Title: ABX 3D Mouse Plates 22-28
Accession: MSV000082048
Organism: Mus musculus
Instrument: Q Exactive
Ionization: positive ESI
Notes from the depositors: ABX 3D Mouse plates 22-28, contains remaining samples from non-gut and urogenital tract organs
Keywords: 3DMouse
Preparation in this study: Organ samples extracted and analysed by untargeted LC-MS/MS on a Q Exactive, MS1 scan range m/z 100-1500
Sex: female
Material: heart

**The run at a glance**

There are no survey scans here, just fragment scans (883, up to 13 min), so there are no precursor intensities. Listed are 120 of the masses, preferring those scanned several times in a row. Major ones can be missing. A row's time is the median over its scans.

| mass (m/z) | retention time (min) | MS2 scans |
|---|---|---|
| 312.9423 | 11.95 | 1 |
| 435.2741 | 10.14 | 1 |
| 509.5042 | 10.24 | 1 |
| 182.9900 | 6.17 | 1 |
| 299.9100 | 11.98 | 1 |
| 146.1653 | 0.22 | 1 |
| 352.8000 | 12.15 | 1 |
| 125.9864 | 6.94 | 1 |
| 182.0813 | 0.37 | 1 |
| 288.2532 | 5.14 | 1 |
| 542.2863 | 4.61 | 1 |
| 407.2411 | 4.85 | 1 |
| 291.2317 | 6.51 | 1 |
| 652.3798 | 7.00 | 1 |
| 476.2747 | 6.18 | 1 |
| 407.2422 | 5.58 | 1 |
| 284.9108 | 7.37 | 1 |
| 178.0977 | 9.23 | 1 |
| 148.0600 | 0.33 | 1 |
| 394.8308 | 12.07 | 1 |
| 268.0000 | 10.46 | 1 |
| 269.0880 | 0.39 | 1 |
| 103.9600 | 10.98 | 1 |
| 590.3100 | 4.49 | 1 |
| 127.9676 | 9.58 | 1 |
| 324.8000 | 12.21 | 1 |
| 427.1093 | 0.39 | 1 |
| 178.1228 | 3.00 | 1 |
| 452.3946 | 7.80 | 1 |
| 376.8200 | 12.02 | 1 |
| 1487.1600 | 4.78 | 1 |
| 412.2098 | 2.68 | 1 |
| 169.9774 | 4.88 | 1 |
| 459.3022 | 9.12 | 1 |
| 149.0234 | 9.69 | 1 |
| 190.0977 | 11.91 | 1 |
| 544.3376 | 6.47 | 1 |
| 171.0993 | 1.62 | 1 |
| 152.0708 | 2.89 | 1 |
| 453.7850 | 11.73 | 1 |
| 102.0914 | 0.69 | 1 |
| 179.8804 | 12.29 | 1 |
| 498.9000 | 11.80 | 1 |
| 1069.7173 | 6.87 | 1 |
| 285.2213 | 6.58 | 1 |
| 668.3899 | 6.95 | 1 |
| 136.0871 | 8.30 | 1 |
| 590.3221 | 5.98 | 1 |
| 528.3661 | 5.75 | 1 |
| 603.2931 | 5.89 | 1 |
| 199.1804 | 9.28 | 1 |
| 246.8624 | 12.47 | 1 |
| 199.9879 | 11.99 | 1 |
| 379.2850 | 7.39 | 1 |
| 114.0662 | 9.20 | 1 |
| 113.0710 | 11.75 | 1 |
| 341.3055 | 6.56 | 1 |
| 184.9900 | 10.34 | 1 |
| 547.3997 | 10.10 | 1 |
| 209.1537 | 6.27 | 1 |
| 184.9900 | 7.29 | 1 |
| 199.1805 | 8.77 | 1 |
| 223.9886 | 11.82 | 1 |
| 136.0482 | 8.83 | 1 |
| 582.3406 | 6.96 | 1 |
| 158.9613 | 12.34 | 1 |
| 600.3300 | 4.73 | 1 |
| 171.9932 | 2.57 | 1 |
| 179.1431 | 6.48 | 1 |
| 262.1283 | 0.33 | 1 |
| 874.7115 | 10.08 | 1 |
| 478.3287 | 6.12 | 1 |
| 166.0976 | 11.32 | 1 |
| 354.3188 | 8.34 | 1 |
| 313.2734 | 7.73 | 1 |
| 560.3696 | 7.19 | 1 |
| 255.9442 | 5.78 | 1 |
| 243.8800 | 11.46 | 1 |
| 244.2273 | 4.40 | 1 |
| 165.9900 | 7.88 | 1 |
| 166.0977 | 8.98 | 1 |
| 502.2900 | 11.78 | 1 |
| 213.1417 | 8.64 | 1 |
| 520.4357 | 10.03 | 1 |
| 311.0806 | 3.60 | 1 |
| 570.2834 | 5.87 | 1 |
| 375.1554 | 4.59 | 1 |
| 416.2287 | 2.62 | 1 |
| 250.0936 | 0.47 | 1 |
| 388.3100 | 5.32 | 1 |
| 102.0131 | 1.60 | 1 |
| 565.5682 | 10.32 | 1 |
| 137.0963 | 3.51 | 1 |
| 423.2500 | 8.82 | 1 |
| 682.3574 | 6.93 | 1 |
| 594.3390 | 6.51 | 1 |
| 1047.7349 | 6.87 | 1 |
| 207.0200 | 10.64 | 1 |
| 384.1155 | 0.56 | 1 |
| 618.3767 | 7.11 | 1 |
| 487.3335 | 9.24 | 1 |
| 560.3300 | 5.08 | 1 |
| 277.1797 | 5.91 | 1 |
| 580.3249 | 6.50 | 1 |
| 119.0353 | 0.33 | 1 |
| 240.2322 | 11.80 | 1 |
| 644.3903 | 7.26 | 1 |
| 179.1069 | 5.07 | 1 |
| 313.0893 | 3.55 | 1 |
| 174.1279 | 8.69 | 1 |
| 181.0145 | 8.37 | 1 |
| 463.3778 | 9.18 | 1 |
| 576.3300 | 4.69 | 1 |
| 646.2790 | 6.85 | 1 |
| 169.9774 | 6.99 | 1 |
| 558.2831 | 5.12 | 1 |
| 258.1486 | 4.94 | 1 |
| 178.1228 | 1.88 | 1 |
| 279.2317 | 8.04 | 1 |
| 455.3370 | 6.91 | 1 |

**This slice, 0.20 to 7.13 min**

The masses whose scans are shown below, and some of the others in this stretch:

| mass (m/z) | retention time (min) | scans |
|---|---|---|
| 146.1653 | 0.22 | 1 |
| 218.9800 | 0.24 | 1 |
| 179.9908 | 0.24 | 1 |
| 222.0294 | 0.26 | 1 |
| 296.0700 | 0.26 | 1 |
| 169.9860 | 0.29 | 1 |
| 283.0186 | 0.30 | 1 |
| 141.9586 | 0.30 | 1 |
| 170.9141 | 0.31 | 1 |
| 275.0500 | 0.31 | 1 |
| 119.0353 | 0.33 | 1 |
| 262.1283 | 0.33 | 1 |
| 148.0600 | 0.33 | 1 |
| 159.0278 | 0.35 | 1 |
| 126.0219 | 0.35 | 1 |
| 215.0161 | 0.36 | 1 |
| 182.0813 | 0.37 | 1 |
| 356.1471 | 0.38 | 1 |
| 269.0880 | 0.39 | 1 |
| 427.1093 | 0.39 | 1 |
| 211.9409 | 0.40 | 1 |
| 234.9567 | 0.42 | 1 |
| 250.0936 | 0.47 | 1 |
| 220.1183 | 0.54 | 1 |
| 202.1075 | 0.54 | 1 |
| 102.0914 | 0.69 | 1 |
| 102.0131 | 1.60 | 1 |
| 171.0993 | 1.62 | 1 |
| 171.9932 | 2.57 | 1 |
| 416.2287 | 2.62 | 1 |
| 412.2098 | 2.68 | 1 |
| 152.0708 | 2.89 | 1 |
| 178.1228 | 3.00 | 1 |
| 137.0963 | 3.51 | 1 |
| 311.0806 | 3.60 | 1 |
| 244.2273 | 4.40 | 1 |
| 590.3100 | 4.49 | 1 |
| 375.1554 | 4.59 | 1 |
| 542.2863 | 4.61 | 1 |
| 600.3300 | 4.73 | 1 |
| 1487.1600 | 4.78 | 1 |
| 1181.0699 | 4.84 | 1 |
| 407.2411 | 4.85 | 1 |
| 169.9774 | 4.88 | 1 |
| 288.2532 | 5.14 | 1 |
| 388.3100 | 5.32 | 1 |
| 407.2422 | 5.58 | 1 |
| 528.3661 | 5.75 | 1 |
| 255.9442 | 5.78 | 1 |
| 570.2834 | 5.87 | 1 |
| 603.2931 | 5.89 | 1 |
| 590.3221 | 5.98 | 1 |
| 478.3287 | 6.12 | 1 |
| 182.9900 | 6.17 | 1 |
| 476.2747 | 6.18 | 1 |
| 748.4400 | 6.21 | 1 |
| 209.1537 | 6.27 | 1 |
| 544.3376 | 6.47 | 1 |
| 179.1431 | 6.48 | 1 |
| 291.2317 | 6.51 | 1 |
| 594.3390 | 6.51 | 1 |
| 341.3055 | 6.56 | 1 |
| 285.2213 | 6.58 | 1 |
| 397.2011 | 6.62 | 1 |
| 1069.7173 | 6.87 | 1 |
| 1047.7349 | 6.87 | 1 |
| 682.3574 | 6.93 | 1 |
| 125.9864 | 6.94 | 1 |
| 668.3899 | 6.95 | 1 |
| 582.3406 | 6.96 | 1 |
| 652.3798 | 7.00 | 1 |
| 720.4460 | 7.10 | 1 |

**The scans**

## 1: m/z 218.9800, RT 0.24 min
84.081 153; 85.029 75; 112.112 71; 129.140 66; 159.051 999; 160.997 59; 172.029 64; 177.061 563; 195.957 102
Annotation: Reads as inorganic or metal-containing ion. This scan alone may not settle the call.

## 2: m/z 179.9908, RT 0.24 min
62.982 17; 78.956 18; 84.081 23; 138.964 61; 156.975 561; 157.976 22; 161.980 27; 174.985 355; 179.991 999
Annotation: Reads as inorganic or metal-containing ion.

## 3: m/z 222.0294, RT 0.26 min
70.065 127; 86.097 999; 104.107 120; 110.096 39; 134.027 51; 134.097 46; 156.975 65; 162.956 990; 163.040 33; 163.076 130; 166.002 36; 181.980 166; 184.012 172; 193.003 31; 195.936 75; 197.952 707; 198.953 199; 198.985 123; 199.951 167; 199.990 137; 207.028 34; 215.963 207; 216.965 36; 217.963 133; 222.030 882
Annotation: [M+K]+ of C5H14NO4P; best candidate, uncertain: Phosphocholine, C[N+](C)(C)CCOP(=O)([O-])O. Class: Organic phosphoric acids and derivatives.
Ranked candidates for C5H14NO4P [M+K]+: Phosphocholine, C[N+](C)(C)CCOP(=O)([O-])O: 63% | other: 37%

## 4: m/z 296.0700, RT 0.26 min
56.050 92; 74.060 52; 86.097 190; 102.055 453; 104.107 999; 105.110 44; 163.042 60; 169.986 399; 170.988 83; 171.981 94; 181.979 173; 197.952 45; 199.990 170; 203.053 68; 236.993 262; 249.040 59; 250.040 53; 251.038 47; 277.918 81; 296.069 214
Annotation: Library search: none. No confident formula. By mass alone: 102.055 C4H8NO2+, 86.097 C5H12N+, 74.060 C3H8NO+, 56.050 C3H6N+.

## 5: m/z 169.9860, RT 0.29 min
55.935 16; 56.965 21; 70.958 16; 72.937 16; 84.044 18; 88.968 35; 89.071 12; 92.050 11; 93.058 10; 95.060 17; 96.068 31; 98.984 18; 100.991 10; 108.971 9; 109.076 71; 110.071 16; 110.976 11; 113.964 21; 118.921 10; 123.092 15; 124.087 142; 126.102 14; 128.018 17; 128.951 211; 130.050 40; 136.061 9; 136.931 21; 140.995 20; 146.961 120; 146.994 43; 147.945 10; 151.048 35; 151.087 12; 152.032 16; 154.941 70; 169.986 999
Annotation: Reads as inorganic or metal-containing ion. This scan alone may not settle the call.

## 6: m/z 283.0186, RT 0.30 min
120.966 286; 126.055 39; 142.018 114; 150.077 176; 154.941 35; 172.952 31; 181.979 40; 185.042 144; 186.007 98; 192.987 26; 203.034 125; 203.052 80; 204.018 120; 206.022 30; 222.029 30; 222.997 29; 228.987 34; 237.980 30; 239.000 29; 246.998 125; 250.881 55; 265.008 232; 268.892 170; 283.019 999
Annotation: Likely formula C6H13O9P ([M+Na]+, ion C6H13NaO9P+).

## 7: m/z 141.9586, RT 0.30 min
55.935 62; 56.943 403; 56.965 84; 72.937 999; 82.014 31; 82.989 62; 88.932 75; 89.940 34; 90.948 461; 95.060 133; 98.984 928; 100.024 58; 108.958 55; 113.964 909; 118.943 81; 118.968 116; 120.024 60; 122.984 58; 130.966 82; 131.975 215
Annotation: Reads as inorganic or metal-containing ion.

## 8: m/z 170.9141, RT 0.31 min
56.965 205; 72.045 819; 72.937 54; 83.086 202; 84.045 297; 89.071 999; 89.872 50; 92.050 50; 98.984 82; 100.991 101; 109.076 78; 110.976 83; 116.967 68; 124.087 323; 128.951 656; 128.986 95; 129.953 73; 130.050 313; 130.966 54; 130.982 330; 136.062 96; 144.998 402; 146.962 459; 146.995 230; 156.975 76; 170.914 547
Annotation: Reads as inorganic or metal-containing ion. This scan alone may not settle the call.

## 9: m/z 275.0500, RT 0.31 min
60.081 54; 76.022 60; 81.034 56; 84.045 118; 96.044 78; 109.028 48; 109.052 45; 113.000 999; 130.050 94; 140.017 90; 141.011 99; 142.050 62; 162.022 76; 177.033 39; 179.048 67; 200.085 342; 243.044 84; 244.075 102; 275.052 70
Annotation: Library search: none. No confident formula. By mass alone: 142.050 C6H8NO3+, 130.050 C5H8NO3+, 96.044 C5H6NO+, 84.045 C4H6NO+, 81.034 C5H5O+.

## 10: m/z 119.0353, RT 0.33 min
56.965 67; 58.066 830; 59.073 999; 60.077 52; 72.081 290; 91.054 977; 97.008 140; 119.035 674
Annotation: Ion formula C5H3N4+; adduct and structure open. Another ion of the same compound would help confirm this.

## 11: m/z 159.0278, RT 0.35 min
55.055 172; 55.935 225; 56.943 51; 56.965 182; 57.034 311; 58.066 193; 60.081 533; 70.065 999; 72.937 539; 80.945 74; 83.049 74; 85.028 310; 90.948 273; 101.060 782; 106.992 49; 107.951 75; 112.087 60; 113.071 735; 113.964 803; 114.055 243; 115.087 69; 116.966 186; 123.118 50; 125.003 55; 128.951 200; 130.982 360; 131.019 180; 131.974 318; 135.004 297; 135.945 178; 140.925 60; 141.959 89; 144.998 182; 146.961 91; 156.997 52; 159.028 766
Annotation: Reads as inorganic or metal-containing ion. This scan alone may not settle the call.

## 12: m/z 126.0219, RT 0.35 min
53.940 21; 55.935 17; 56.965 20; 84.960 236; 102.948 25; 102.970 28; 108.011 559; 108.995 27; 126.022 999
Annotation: [M+H]+ of C2H7NO3S: Taurine, NCCS(=O)(=O)O. Class: Organic sulfonic acids and derivatives.
Ranked candidates for C2H7NO3S [M+H]+: Taurine, NCCS(=O)(=O)O: 95% | other: 5%

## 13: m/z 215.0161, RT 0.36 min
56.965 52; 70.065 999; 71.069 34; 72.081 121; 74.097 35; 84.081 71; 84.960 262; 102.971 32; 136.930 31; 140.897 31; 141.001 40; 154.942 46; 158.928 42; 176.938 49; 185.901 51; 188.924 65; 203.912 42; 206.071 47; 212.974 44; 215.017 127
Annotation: Reads as inorganic or metal-containing ion. This scan alone may not settle the call.

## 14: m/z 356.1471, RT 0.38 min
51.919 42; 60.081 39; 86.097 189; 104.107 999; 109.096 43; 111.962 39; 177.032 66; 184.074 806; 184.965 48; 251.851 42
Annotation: A weak lead: LPC 5:1;O, C13H26NO8P, [M+H]+.

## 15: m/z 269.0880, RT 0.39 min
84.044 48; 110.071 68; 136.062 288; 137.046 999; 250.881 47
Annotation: [M+H]+ of C10H12N4O5, probably Inosine, O=c1nc[nH]c2c1ncn2C1OC(CO)C(O)C1O. Class: Purine nucleosides.
Ranked candidates for C10H12N4O5 [M+H]+: Inosine, O=c1nc[nH]c2c1ncn2C1OC(CO)C(O)C1O: 90% | other: 10%

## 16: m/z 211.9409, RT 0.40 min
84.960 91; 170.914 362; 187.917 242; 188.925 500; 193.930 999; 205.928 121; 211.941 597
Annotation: Reads as inorganic or metal-containing ion.

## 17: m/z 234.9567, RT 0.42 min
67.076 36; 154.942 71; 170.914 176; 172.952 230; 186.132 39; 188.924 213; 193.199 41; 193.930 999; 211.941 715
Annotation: Reads as inorganic or metal-containing ion.

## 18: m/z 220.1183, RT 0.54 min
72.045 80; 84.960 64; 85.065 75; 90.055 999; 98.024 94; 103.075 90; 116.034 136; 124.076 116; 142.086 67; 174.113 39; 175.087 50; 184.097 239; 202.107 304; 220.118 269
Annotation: pantothenic acid, C9H17NO5, [M+H]+, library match (level 2). SMILES CC(C)(CO)C(O)C(=O)NCCC(=O)O. (Organic oxygen compounds > Organooxygen compounds)

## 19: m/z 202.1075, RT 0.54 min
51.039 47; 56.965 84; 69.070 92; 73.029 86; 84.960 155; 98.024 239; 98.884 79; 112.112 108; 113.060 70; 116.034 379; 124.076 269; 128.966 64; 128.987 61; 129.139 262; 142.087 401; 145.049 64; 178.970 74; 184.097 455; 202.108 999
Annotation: Appears at about the same time as scan 18, and together they fit one molecule, C9H17NO5, as [M+H]+ there and [M+H-H2O]+ here. So this ion is probably C9H16NO4+.

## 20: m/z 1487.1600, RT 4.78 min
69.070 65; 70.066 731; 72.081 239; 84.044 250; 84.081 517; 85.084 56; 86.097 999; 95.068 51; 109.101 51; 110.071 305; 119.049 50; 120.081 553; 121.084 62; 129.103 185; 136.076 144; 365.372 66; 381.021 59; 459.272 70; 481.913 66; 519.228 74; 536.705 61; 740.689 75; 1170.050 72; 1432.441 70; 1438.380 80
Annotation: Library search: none. No confident formula. By mass alone: 120.081 C8H10N+, 110.071 C5H8N3+, 86.097 C5H12N+, 84.081 C5H10N+, 70.066 C4H8N+.

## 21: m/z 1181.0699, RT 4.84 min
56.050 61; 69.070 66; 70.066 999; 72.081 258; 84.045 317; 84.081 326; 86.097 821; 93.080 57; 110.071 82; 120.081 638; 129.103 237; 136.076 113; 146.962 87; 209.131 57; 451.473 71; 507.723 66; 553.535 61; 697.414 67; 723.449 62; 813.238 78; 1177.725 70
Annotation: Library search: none. No confident formula. By mass alone: 120.081 C8H10N+, 86.097 C5H12N+, 84.081 C5H10N+, 84.045 C4H6NO+, 70.066 C4H8N+.

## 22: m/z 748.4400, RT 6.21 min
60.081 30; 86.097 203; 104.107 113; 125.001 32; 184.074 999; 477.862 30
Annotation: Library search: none. No confident formula. By mass alone: 104.107 C5H14NO+, 86.097 C5H12N+.

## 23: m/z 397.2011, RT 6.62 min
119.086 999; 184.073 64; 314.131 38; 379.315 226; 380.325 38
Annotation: Tentative composition C24H29O5+.

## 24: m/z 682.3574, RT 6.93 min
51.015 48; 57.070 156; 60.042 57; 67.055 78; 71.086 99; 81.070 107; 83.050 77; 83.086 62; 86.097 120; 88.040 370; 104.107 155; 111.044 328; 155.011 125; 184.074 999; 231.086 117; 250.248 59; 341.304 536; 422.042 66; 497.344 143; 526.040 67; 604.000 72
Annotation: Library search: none. No confident formula. By mass alone: 111.044 C6H7O2+, 104.107 C5H14NO+, 88.040 C3H6NO2+, 86.097 C5H12N+, 57.070 C4H9+.

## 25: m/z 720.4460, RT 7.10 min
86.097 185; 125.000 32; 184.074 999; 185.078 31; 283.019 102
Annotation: Likely the lipid PC 28:3;O3 (C36H66NO11P, [M+H]+).

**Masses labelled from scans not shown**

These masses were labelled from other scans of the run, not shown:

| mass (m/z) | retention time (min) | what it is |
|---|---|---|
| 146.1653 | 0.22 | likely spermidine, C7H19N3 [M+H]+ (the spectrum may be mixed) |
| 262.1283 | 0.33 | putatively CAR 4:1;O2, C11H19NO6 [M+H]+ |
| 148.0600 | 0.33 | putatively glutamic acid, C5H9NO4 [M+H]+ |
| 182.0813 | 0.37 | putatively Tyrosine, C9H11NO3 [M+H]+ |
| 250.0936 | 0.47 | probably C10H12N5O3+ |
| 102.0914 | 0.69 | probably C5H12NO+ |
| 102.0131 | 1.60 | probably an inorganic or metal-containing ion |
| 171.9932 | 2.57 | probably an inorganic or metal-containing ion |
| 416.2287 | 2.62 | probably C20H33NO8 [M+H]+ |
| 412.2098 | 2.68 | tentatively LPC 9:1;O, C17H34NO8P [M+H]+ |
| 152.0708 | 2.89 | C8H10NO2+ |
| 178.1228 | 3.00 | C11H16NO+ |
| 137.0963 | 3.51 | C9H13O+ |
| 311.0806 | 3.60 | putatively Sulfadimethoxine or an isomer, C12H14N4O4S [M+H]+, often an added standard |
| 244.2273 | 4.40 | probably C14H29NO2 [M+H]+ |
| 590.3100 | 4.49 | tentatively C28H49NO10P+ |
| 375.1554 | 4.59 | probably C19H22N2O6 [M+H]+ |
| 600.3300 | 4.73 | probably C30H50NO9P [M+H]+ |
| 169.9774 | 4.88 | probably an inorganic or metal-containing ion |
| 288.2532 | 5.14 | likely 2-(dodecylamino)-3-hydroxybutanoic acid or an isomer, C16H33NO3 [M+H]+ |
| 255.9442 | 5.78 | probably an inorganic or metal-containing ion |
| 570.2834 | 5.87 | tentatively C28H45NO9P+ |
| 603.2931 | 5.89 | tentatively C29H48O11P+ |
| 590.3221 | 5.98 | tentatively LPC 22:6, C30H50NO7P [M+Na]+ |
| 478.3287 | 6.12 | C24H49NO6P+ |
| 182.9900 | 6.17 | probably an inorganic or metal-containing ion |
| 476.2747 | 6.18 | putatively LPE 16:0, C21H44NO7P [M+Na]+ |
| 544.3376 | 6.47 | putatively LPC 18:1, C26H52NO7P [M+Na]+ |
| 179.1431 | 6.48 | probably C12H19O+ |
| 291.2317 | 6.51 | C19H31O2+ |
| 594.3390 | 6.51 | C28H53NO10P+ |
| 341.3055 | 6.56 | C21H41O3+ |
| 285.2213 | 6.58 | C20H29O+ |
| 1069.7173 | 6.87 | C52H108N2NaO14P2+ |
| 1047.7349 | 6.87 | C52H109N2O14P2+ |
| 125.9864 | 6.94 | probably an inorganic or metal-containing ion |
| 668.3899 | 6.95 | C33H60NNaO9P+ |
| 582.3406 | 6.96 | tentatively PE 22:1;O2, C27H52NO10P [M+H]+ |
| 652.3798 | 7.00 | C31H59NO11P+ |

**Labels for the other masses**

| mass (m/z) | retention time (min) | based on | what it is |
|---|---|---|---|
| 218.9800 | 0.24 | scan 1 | probably an inorganic or metal-containing ion |
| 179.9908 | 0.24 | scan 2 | probably an inorganic or metal-containing ion |
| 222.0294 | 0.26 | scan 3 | tentatively Phosphocholine, C5H14NO4P [M+K]+ |
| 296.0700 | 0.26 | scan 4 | unknown |
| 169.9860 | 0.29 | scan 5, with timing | probably [M+2Na-H]+ of the molecule that gives 126.0219 (Taurine) |
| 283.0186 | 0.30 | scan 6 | probably C6H13O9P [M+Na]+ |
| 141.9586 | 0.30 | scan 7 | probably an inorganic or metal-containing ion |
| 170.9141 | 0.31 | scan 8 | probably an inorganic or metal-containing ion |
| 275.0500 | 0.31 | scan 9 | unknown |
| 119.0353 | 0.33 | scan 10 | probably C5H3N4+ |
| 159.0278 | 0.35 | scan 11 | probably an inorganic or metal-containing ion |
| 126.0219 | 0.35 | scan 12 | Taurine, C2H7NO3S [M+H]+ |
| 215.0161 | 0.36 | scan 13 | probably an inorganic or metal-containing ion |
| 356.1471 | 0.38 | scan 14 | tentatively LPC 5:1;O, C13H26NO8P [M+H]+ |
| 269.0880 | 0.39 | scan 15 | likely Inosine, C10H12N4O5 [M+H]+ |
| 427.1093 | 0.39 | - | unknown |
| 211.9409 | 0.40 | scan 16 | probably an inorganic or metal-containing ion |
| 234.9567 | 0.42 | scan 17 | probably an inorganic or metal-containing ion |
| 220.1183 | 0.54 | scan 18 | putatively pantothenic acid, C9H17NO5 [M+H]+ |
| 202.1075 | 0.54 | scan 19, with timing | probably [M+H-H2O]+ of the molecule that gives 220.1183 (putatively pantothenic acid) |
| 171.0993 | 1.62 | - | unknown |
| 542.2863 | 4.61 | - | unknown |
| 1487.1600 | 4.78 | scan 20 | unknown |
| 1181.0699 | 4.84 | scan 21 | unknown |
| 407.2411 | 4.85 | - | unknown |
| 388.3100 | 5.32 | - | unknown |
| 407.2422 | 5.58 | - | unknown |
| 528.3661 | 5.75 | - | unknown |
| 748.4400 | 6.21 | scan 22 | unknown |
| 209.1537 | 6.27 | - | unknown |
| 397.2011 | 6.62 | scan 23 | tentatively C24H29O5+ |
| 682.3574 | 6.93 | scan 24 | unknown |
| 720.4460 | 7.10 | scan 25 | likely PC 28:3;O3, C36H66NO11P [M+H]+ |

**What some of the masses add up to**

- At 0.35 min, 2 masses probably come from one molecule, Taurine (C2H7NO3S): 126.0219 [M+H]+ and 169.9860 [M+2Na-H]+.
- At 0.54 min, 2 masses probably come from one molecule, putatively pantothenic acid (C9H17NO5): 220.1183 [M+H]+ and 202.1075 [M+H-H2O]+.